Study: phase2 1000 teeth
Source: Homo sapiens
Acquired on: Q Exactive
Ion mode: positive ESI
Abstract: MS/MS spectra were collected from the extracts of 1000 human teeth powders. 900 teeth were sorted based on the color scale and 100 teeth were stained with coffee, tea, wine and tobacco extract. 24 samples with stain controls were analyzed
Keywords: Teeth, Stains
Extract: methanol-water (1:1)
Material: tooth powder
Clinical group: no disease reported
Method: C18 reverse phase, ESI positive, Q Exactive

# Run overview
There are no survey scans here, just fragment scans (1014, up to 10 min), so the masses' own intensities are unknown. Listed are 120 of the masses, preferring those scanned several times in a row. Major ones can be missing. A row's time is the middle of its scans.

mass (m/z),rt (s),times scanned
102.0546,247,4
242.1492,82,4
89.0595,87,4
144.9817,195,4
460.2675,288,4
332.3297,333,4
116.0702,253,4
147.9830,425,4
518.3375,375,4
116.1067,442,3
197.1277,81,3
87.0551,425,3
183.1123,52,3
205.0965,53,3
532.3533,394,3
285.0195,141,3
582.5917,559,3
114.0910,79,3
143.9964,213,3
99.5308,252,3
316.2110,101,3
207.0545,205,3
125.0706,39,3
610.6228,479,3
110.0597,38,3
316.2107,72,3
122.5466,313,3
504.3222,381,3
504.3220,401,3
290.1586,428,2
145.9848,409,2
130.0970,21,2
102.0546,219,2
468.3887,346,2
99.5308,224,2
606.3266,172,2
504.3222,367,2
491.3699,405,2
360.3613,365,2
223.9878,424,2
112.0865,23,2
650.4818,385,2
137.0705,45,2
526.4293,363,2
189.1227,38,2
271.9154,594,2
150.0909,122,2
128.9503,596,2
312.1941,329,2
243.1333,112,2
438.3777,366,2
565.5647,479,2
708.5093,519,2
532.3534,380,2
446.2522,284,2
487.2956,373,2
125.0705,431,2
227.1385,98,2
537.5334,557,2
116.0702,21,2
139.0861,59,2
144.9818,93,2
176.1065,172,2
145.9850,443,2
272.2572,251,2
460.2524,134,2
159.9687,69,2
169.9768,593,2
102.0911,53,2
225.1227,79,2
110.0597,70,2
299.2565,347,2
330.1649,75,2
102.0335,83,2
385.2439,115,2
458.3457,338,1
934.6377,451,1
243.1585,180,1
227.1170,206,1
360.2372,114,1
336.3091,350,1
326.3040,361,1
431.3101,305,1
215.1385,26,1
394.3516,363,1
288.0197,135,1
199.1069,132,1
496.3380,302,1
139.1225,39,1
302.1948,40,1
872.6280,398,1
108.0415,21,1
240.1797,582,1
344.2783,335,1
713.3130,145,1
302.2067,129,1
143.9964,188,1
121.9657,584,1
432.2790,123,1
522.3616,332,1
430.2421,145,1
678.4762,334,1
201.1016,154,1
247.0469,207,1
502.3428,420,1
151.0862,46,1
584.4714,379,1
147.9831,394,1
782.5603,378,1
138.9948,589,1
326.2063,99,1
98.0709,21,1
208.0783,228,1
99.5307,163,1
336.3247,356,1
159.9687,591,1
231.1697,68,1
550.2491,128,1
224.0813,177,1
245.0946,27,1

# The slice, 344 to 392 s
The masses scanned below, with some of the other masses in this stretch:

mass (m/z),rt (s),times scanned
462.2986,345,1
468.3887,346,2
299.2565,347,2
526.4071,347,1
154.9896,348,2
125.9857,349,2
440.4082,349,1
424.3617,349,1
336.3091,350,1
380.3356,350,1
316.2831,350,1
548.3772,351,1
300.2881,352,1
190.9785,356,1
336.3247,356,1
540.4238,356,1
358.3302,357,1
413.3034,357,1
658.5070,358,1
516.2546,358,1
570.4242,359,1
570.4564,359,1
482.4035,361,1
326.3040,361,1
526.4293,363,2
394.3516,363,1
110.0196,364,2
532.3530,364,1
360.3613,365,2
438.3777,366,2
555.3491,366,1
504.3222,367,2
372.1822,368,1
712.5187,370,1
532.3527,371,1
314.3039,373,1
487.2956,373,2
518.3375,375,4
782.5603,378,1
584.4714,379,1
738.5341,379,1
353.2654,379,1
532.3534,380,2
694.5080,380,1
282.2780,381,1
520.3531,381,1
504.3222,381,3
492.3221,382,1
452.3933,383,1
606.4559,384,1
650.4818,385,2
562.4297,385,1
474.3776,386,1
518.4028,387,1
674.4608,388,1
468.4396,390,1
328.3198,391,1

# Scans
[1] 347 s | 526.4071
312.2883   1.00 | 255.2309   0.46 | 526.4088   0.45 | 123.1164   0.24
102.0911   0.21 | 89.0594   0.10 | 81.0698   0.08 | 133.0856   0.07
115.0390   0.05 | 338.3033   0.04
Tentative formulas, best first: C30H56NO6+, score 0.65. If C30H56NO6+: peaks explained: 312.2883 C19H38NO2+, 255.2309 C16H31O2+, 123.1164 C9H15+, 115.0390 C5H7O3+, 102.0911 C5H12NO+, 81.0698 C6H9+.

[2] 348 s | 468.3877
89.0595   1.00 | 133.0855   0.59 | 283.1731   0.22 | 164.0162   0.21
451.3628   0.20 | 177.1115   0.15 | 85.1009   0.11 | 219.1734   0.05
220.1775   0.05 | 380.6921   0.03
C24H54NO7+; most likely C24H50O7 as [M+NH4]+. No structure assigned.
Candidates for C24H50O7 [M+NH4]+, with the chance of each: Hexaethylene glycol monododecyl ether, CCCCCCCCCCCCOCCOCCOCCOCCOCCOCCO: 0.38 | CCCCCCCCCCC(C)OCCOCCOCCOCCOCCOCCO (in silico): 0.05 | not listed: 0.57
Fragment ions: 85.1009 C6H13+ | 219.1734 C15H23O+ | 451.3628 C24H51O7+ loss of NH3

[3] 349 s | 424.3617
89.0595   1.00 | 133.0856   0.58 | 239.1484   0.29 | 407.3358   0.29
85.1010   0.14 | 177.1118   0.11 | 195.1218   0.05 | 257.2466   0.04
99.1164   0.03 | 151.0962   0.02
Likely Laureth-5, CCCCCCCCCCCCOCCOCCOCCOCCOCCO or a close isomer (C22H46O6, [M+NH4]+). Class: Organooxygen compounds.
Fragment ions: 85.1010 C6H13+ | 195.1218 C8H19O5+ | 239.1484 C10H23O6+ | 407.3358 C22H47O6+ loss of NH3

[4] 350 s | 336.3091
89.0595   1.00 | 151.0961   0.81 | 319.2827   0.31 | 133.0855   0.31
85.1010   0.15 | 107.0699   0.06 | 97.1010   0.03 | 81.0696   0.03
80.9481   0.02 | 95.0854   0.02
Likely Triethylene Glycol Monododecyl Ether, CCCCCCCCCCCCOCCOCCOCCO or a close isomer (C18H38O4, [M+NH4]+).
Fragment ions: 85.1010 C6H13+ | 107.0699 C4H11O3+ | 151.0961 C6H15O4+ | 319.2827 C18H39O4+ loss of NH3

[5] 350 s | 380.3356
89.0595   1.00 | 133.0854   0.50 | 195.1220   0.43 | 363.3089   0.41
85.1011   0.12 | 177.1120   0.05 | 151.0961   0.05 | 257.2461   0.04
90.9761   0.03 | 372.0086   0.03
Likely 3,6,9,12-Tetraoxatetracosan-1-ol, CCCCCCCCCCCCOCCOCCOCCOCCO or a close isomer (C20H42O5, [M+NH4]+).
Fragment ions: 85.1011 C6H13+ | 151.0961 C6H15O4+ | 195.1220 C8H19O5+ | 363.3089 C20H43O5+ loss of NH3

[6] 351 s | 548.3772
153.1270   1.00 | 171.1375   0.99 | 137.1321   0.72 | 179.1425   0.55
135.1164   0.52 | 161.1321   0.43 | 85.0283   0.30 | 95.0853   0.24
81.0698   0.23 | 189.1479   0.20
C28H54NO9+; most likely C28H50O9 as [M+NH4]+. No structure assigned. Class: Fatty Acyls.
Candidates for C28H50O9 [M+NH4]+, with the chance of each: CCCCCCC=CCC(CC(=O)OC(CCCCCCC)CC(=O)O)OC1OC(C)C(O)C(O)C1O: 0.29 | CCCCCCC=CCC(CC(=O)O)OC(=O)CC(CCCCCCC)OC1OC(C)C(O)C(O)C1O (in silico): 0.04 | not listed: 0.67
Fragment ions: 81.0698 C6H9+ | 85.0283 C4H5O2+ | 95.0853 C7H11+ | 135.1164 C10H15+ | 137.1321 C10H17+ | 153.1270 C10H17O+ | 161.1321 C12H17+ | 171.1375 C10H19O2+ | 179.1425 C12H19O+ | 189.1479 C10H21O3+

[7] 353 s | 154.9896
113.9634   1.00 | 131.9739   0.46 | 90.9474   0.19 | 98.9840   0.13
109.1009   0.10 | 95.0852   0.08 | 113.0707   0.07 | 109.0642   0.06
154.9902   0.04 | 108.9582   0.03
Likely inorganic or metal-containing ion.

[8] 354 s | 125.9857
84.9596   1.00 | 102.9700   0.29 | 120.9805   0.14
Likely calcium adduct ion: CaC3H4NO2+.

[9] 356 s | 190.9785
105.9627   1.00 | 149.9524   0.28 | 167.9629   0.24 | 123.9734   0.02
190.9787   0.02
Likely inorganic or metal-containing ion.

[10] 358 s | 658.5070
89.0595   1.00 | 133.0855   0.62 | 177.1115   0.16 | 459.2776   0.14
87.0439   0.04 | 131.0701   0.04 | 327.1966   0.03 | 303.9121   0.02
C33H72NO11+; most likely C33H68O11 as [M+NH4]+. No structure assigned.
Candidates for C33H68O11 [M+NH4]+, with the chance of each: C13-Alcohol-10-ethoxylate, CCCCCCCCCCCCCOCCOCCOCCOCCOCCOCCOCCOCCOCCOCCO: 0.23 | CCCCCCCCCCCC(C)OCCOCCOCCOCCOCCOCCOCCOCCOCCOCCO: 0.20 | CC(C)CCCCCCCCCCOCCOCCOCCOCCOCCOCCOCCOCCOCCOCCO: 0.05 | not listed: 0.52
Fragment ions: 87.0439 C4H7O2+ | 89.0595 C4H9O2+ | 133.0855 C6H13O3+ | 177.1115 C8H17O4+ | 459.2776 C20H43O11+

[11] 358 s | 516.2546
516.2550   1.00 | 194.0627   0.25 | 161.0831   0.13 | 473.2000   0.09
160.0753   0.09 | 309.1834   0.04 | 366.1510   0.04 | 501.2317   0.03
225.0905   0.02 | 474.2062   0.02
Tentative formulas, best first: C32H38NO3S+, score 0.12.

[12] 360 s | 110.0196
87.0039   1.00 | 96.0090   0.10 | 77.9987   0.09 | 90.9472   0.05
Likely inorganic or metal-containing ion.

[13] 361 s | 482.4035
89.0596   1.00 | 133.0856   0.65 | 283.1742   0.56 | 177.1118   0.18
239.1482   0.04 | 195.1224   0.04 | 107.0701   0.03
C25H56NO7+; most likely C25H52O7 as [M+NH4]+. No structure assigned. Class: Organooxygen compounds.
Candidates for C25H52O7 [M+NH4]+, with the chance of each: CCCCCCCCCCCCCOCCOCCOCCOCCOCCOCCO: 0.27 | CCCCCCCCCCCC(C)OCCOCCOCCOCCOCCOCCO (in silico): 0.08 | not listed: 0.65
Fragment ions: 195.1224 C8H19O5+ | 239.1482 C10H23O6+ | 283.1742 C12H27O7+

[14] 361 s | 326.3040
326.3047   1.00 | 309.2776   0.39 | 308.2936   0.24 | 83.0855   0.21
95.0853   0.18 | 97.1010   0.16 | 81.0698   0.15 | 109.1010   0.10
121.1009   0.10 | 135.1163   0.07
Tentatively the lipid NAE 18:1 (C20H39NO2, [M+H]+).
Fragment ions: 81.0698 C6H9+ | 83.0855 C6H11+ | 95.0853 C7H11+ | 97.1010 C7H13+ | 109.1010 C8H13+ | 121.1009 C9H13+ | 135.1163 C10H15+ | 308.2936 C20H38NO+ loss of H2O | 309.2776 C20H37O2+ loss of NH3 | 326.3047 C20H40NO2+ (precursor)

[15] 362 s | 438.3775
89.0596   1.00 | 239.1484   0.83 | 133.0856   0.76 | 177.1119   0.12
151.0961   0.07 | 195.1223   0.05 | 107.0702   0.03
C23H52NO6+; most likely C23H48O6 as [M+NH4]+. No structure assigned.
Candidates for C23H48O6 [M+NH4]+, with the chance of each: 2-[2-[2-[2-(2-tridecoxyethoxy)ethoxy]ethoxy]ethoxy]ethanol, CCCCCCCCCCCCCOCCOCCOCCOCCOCCO: 0.20 | CCCCCCCCCCCC(C)OCCOCCOCCOCCOCCO (in silico): 0.11 | not listed: 0.69
Fragment ions: 151.0961 C6H15O4+ | 195.1223 C8H19O5+ | 239.1484 C10H23O6+

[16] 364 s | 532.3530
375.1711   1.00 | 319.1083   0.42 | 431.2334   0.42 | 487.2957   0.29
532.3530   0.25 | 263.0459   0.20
Mass differences fit C2H7N to 487.2957. Tentative formulas, best first: C31H51NO4P+, score 0.42.

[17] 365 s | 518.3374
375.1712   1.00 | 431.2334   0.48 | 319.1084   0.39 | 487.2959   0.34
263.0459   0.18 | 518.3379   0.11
Mass differences fit CH5N to 487.2959. Tentative formulas, best first: C30H49NO4P+, score 0.42.

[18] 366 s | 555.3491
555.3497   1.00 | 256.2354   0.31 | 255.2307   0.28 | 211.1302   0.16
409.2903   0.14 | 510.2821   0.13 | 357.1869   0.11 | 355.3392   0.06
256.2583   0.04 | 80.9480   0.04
Composition C28H52NaO9+; not identified further.
Fragment ions: 211.1302 C10H20NaO3+ | 255.2307 C16H31O2+ | 357.1869 C16H30NaO7+ | 409.2903 C22H42NaO5+ | 555.3497 C28H52NaO9+ (precursor)

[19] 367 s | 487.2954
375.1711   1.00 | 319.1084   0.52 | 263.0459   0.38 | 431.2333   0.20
Tentatively CC(C)(C)c1cc2c(c(C(C)(C)C)c1)OP(=O)(O)Oc1c(cc(C(C)(C)C)cc1C(C)(C)C)C2 (C29H43O4P, [M+H]+). Class: Organic phosphoric acids and derivatives.
Candidates for C29H43O4P [M+H]+, with the chance of each: CC(C)(C)c1cc2c(c(C(C)(C)C)c1)OP(=O)(O)Oc1c(cc(C(C)(C)C)cc1C(C)(C)C)C2: 0.54 | CC(C)(C)c1ccc2c(C(C)(C)C)c1Cc1c(C(C)(C)C)ccc(c1C(C)(C)C)OP(=O)(O)O2: 0.04 | COP1(=O)Oc2c(cc(C(C)(C)C)cc2C(C)(C)C)-c2cc(C(C)(C)C)cc(C(C)(C)C)c2O1: 0.04 | CC(C)(C)c1cc2c(c(C(C)(C)C)c1)Cc1c(cc(C(C)(C)C)cc1C(C)(C)C)OP(=O)(O)O2: 0.04 | not listed: 0.34
Fragment ions: 263.0459 C13H12O4P+ | 319.1084 C17H20O4P+ | 375.1711 C21H28O4P+ | 431.2333 C25H36O4P+ loss of C4H8

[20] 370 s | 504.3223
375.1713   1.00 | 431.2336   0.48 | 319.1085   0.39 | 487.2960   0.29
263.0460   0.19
Tentatively CC(C)(C)c1cc2c(c(C(C)(C)C)c1)OP(=O)(O)Oc1c(cc(C(C)(C)C)cc1C(C)(C)C)C2 (C29H43O4P, [M+NH4]+).
Candidates for C29H43O4P [M+NH4]+, with the chance of each: CC(C)(C)c1cc2c(c(C(C)(C)C)c1)OP(=O)(O)Oc1c(cc(C(C)(C)C)cc1C(C)(C)C)C2: 0.63 | not listed: 0.37
Fragment ions: 263.0460 C13H12O4P+ | 319.1085 C17H20O4P+ | 375.1713 C21H28O4P+ | 431.2336 C25H36O4P+ loss of C4H11N | 487.2960 C29H44O4P+ loss of NH3

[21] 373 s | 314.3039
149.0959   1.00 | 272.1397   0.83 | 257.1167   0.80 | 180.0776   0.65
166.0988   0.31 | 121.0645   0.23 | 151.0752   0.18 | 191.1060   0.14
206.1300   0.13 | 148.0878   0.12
Tentative composition C19H40NO2+.

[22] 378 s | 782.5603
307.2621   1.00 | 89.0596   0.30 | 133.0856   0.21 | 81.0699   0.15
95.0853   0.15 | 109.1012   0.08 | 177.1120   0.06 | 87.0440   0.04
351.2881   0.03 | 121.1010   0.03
C40H80NO13+; most likely C40H76O13 as [M+NH4]+. No structure assigned.
Candidates for C40H76O13 [M+NH4]+, with the chance of each: CCCCCC=CCC=CCCCCCCCC(=O)OCCOCCOCCOCCOCCOCCOCCOCCOCCOCCOCCO (in silico): 0.20 | not listed: 0.80
Fragment ions: 81.0699 C6H9+ | 89.0596 C4H9O2+ | 95.0853 C7H11+ | 109.1012 C8H13+ | 133.0856 C6H13O3+ | 177.1120 C8H17O4+ | 307.2621 C20H35O2+

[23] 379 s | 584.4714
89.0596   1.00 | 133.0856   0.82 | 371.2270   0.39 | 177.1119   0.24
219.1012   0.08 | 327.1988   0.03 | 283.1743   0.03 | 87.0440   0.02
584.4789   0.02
[M+NH4]+ of C30H62O9; a weak lead is CCCCCCCCCCCCCCOCCOCCOCCOCCOCCOCCOCCOCCO or something close to it. Class: Organooxygen compounds.
Fragment ions: 89.0596 C4H9O2+ | 133.0856 C6H13O3+ | 177.1119 C8H17O4+ | 219.1012 C13H15O3+ | 371.2270 C16H35O9+

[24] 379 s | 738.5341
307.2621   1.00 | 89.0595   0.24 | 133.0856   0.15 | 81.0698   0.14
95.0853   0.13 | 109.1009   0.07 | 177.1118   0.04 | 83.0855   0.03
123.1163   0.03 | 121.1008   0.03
[M+NH4]+ of C38H72O12; a weak lead is CCCCCC=CCC=CCCCCCCCC(=O)OCCOCCOCCOCCOCCOCCOCCOCCOCCOCCO or something close to it.
Fragment ions: 81.0698 C6H9+ | 89.0595 C4H9O2+ | 95.0853 C7H11+ | 109.1009 C8H13+ | 133.0856 C6H13O3+ | 307.2621 C20H35O2+

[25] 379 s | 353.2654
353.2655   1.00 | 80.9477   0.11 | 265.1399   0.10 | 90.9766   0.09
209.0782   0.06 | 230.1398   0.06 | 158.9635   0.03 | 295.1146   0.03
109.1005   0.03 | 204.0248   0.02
Composition C19H38NaO4+; not identified further. This scan alone may not settle the call.

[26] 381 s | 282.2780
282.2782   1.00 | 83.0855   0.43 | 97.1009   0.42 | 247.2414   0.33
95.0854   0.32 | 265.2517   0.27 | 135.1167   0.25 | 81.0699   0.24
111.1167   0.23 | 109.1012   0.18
Tentatively the lipid FA 18:1 amide (C18H35NO, [M+H]+).
Fragment ions: 81.0699 C6H9+ | 83.0855 C6H11+ | 95.0854 C7H11+ | 97.1009 C7H13+ | 109.1012 C8H13+ | 111.1167 C8H15+ | 135.1167 C10H15+ | 247.2414 C18H31+ loss of H2O + NH3 | 265.2517 C18H33O+ loss of NH3 | 282.2782 C18H36NO+ (precursor)

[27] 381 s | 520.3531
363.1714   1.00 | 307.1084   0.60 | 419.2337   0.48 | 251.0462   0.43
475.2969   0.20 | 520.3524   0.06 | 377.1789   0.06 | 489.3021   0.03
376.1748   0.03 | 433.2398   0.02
Likely bis(2,4-ditert-butylphenyl) ethyl phosphate, CCOP(=O)(Oc1ccc(C(C)(C)C)cc1C(C)(C)C)Oc1ccc(C(C)(C)C)cc1C(C)(C)C (C30H47O4P, [M+NH4]+).
Candidates for C30H47O4P [M+NH4]+, with the chance of each: bis(2,4-ditert-butylphenyl) ethyl phosphate, CCOP(=O)(Oc1ccc(C(C)(C)C)cc1C(C)(C)C)Oc1ccc(C(C)(C)C)cc1C(C)(C)C: 0.75 | not listed: 0.25
Fragment ions: 251.0462 C12H12O4P+ | 307.1084 C16H20O4P+ | 363.1714 C20H28O4P+ | 419.2337 C24H36O4P+ | 475.2969 C28H44O4P+ loss of C2H7N | 520.3524 C30H51NO4P+ (precursor)

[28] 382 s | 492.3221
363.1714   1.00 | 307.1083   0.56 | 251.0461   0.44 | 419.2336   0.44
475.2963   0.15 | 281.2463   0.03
Tentatively bis(2,4-ditert-butylphenyl) hydrogen phosphate, CC(C)(C)c1ccc(OP(=O)(O)Oc2ccc(C(C)(C)C)cc2C(C)(C)C)c(C(C)(C)C)c1 (C28H43O4P, [M+NH4]+).
Candidates for C28H43O4P [M+NH4]+, with the chance of each: bis(2,4-ditert-butylphenyl) hydrogen phosphate, CC(C)(C)c1ccc(OP(=O)(O)Oc2ccc(C(C)(C)C)cc2C(C)(C)C)c(C(C)(C)C)c1: 0.64 | bis(2,6-ditert-butylphenyl) hydrogen phosphate, CC(C)(C)c1cccc(C(C)(C)C)c1OP(=O)(O)Oc1c(C(C)(C)C)cccc1C(C)(C)C: 0.04 | bis(3,5-ditert-butylphenyl) hydrogen phosphate, CC(C)(C)c1cc(OP(=O)(O)Oc2cc(C(C)(C)C)cc(C(C)(C)C)c2)cc(C(C)(C)C)c1: 0.03 | not listed: 0.29
Fragment ions: 251.0461 C12H12O4P+ | 307.1083 C16H20O4P+ | 363.1714 C20H28O4P+ | 419.2336 C24H36O4P+ loss of C4H11N | 475.2963 C28H44O4P+ loss of NH3

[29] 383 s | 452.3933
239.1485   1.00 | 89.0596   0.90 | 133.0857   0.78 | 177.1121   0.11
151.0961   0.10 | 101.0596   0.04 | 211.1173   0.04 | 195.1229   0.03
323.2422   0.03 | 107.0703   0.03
Likely CCCCCCCCCCCCCCOCCOCCOCCOCCOCCO or a close isomer (C24H50O6, [M+NH4]+).
Fragment ions: 151.0961 C6H15O4+ | 239.1485 C10H23O6+

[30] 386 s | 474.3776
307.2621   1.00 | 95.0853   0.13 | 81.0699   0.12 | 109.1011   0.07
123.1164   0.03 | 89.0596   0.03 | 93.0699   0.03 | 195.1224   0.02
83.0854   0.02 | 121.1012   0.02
C26H52NO6+; most likely C26H48O6 as [M+NH4]+. No structure assigned. Some main peaks are unassigned, so the spectrum may be mixed.

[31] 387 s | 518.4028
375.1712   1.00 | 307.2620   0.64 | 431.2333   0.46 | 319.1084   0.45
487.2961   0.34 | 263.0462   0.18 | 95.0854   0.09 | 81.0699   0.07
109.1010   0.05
Tentative composition C28H56NO7+. Some main peaks are unassigned, so the spectrum may be mixed.

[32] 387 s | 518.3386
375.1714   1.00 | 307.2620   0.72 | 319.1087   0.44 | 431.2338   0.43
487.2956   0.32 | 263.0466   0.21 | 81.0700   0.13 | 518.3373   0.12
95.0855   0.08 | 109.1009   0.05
Mass differences fit CH5N to 487.2956. Fragments with one fitting formula: 109.1009 C8H13+, 95.0855 C7H11+, 81.0700 C6H9+. Tentative formulas, best first: C30H49NO4P+, score 0.12.

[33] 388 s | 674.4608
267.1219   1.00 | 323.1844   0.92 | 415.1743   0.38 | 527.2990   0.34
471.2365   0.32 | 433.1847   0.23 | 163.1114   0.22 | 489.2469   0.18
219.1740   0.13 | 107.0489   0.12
Likely CC(C)(C)c1cc(CCC(=O)OCC(CO)(CO)COC(=O)CCc2cc(C(C)(C)C)c(O)c(C(C)(C)C)c2)cc(C(C)(C)C)c1O (C39H60O8, [M+NH4]+).
Candidates for C39H60O8 [M+NH4]+, with the chance of each: CC(C)(C)c1cc(CCC(=O)OCC(CO)(CO)COC(=O)CCc2cc(C(C)(C)C)c(O)c(C(C)(C)C)c2)cc(C(C)(C)C)c1O: 0.77 | not listed: 0.23
Fragment ions: 107.0489 C7H7O+ hydroxybenzyl | 163.1114 C11H15O+ | 219.1740 C15H23O+ | 267.1219 C14H19O5+ | 323.1844 C18H27O5+ | 433.1847 C23H29O8+ | 489.2469 C27H37O8+

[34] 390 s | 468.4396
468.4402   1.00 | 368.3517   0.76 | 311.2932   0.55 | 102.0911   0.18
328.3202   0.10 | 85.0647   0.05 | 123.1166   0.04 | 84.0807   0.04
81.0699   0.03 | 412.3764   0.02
Likely CCCCCCCCCCCCCCCCCC(=O)OCCN1C(C)(C)CC(O)CC1(C)C or a close isomer (C29H57NO3, [M+H]+). Class: Fatty Acyls.
Fragment ions: 81.0699 C6H9+ | 84.0807 C5H10N+ | 85.0647 C5H9O+ | 102.0911 C5H12NO+ | 123.1166 C9H15+ | 311.2932 C20H39O2+ | 328.3202 C20H42NO2+ | 368.3517 C23H46NO2+ | 468.4402 C29H58NO3+ (precursor)

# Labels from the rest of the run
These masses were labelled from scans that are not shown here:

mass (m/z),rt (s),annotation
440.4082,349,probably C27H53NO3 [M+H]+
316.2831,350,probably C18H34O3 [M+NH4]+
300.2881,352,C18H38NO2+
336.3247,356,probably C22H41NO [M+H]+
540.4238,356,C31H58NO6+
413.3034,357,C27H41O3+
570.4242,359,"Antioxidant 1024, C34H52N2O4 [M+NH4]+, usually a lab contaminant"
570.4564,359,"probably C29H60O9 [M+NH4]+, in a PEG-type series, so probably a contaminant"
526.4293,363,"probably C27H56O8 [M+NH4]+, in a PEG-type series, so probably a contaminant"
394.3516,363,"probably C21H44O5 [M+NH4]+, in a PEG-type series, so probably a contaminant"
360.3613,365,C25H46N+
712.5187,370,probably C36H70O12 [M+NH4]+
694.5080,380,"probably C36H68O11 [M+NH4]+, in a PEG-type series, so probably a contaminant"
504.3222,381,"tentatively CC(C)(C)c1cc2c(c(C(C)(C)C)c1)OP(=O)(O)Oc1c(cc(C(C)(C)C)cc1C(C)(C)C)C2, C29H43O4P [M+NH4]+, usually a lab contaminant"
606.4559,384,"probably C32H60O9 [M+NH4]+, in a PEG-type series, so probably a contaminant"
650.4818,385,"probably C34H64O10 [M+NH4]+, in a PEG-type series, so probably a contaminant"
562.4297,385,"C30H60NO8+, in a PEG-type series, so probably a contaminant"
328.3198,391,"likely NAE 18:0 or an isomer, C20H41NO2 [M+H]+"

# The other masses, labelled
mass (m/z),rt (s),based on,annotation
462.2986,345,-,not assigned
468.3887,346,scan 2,"probably C24H50O7 [M+NH4]+, in a PEG-type series, so probably a contaminant"
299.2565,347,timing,probably [M+H]+ of the molecule that gives 316.2831 (C18H34O3)
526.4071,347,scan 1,not assigned
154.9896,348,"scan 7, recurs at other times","probably an inorganic or metal-containing ion (perhaps background, or a peak's tail)"
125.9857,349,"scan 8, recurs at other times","probably a calcium adduct ion (perhaps background, or a peak's tail)"
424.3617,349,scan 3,"likely Laureth-5 or an isomer, C22H46O6 [M+NH4]+, usually a lab contaminant"
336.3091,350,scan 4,"likely Triethylene Glycol Monododecyl Ether or an isomer, C18H38O4 [M+NH4]+, usually a lab contaminant"
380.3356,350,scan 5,"likely 3,6,9,12-Tetraoxatetracosan-1-ol or an isomer, C20H42O5 [M+NH4]+, usually a lab contaminant"
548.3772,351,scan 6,probably C28H50O9 [M+NH4]+
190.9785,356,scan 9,probably an inorganic or metal-containing ion
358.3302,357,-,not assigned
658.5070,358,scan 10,probably C33H68O11 [M+NH4]+
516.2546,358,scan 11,not assigned
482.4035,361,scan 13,"probably C25H52O7 [M+NH4]+, in a PEG-type series, so probably a contaminant"
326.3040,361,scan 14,"tentatively NAE 18:1, C20H39NO2 [M+H]+"
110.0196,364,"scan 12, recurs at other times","probably an inorganic or metal-containing ion (perhaps background, or a peak's tail)"
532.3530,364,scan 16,not assigned
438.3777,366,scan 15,"probably C23H48O6 [M+NH4]+, in a PEG-type series, so probably a contaminant"
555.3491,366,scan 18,C28H52NaO9+
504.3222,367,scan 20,"tentatively CC(C)(C)c1cc2c(c(C(C)(C)C)c1)OP(=O)(O)Oc1c(cc(C(C)(C)C)cc1C(C)(C)C)C2, C29H43O4P [M+NH4]+, usually a lab contaminant"
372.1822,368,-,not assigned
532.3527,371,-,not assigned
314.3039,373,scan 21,tentatively C19H40NO2+
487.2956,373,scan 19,"tentatively CC(C)(C)c1cc2c(c(C(C)(C)C)c1)OP(=O)(O)Oc1c(cc(C(C)(C)C)cc1C(C)(C)C)C2, C29H43O4P [M+H]+, usually a lab contaminant"
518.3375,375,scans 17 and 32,not assigned
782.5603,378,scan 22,"probably C40H76O13 [M+NH4]+, in a PEG-type series, so probably a contaminant"
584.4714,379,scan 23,"tentatively CCCCCCCCCCCCCCOCCOCCOCCOCCOCCOCCOCCOCCO or an isomer, C30H62O9 [M+NH4]+, usually a lab contaminant"
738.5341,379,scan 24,"tentatively CCCCCC=CCC=CCCCCCCCC(=O)OCCOCCOCCOCCOCCOCCOCCOCCOCCOCCO or an isomer, C38H72O12 [M+NH4]+, usually a lab contaminant"
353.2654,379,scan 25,probably C19H38NaO4+
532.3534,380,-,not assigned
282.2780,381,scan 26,"tentatively FA 18:1 amide, C18H35NO [M+H]+, usually a lab contaminant"
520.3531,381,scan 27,"likely bis(2,4-ditert-butylphenyl) ethyl phosphate, C30H47O4P [M+NH4]+, usually a lab contaminant"
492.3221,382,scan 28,"tentatively bis(2,4-ditert-butylphenyl) hydrogen phosphate, C28H43O4P [M+NH4]+, usually a lab contaminant"
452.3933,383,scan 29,"likely CCCCCCCCCCCCCCOCCOCCOCCOCCOCCO or an isomer, C24H50O6 [M+NH4]+, usually a lab contaminant"
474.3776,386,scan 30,"probably C26H48O6 [M+NH4]+ (the spectrum may be mixed), in a PEG-type series, so probably a contaminant"
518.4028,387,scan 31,"tentatively C28H56NO7+ (the spectrum may be mixed), in a PEG-type series, so probably a contaminant"
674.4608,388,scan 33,"likely CC(C)(C)c1cc(CCC(=O)OCC(CO)(CO)COC(=O)CCc2cc(C(C)(C)C)c(O)c(C(C)(C)C)c2)cc(C(C)(C)C)c1O, C39H60O8 [M+NH4]+, usually a lab contaminant"
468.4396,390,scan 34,"likely CCCCCCCCCCCCCCCCCC(=O)OCCN1C(C)(C)CC(O)CC1(C)C or an isomer, C29H57NO3 [M+H]+, usually a lab contaminant"

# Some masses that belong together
- At 350 s, 2 masses probably come from one molecule, C18H34O3: 316.2831 [M+NH4]+ and 299.2565 [M+H]+.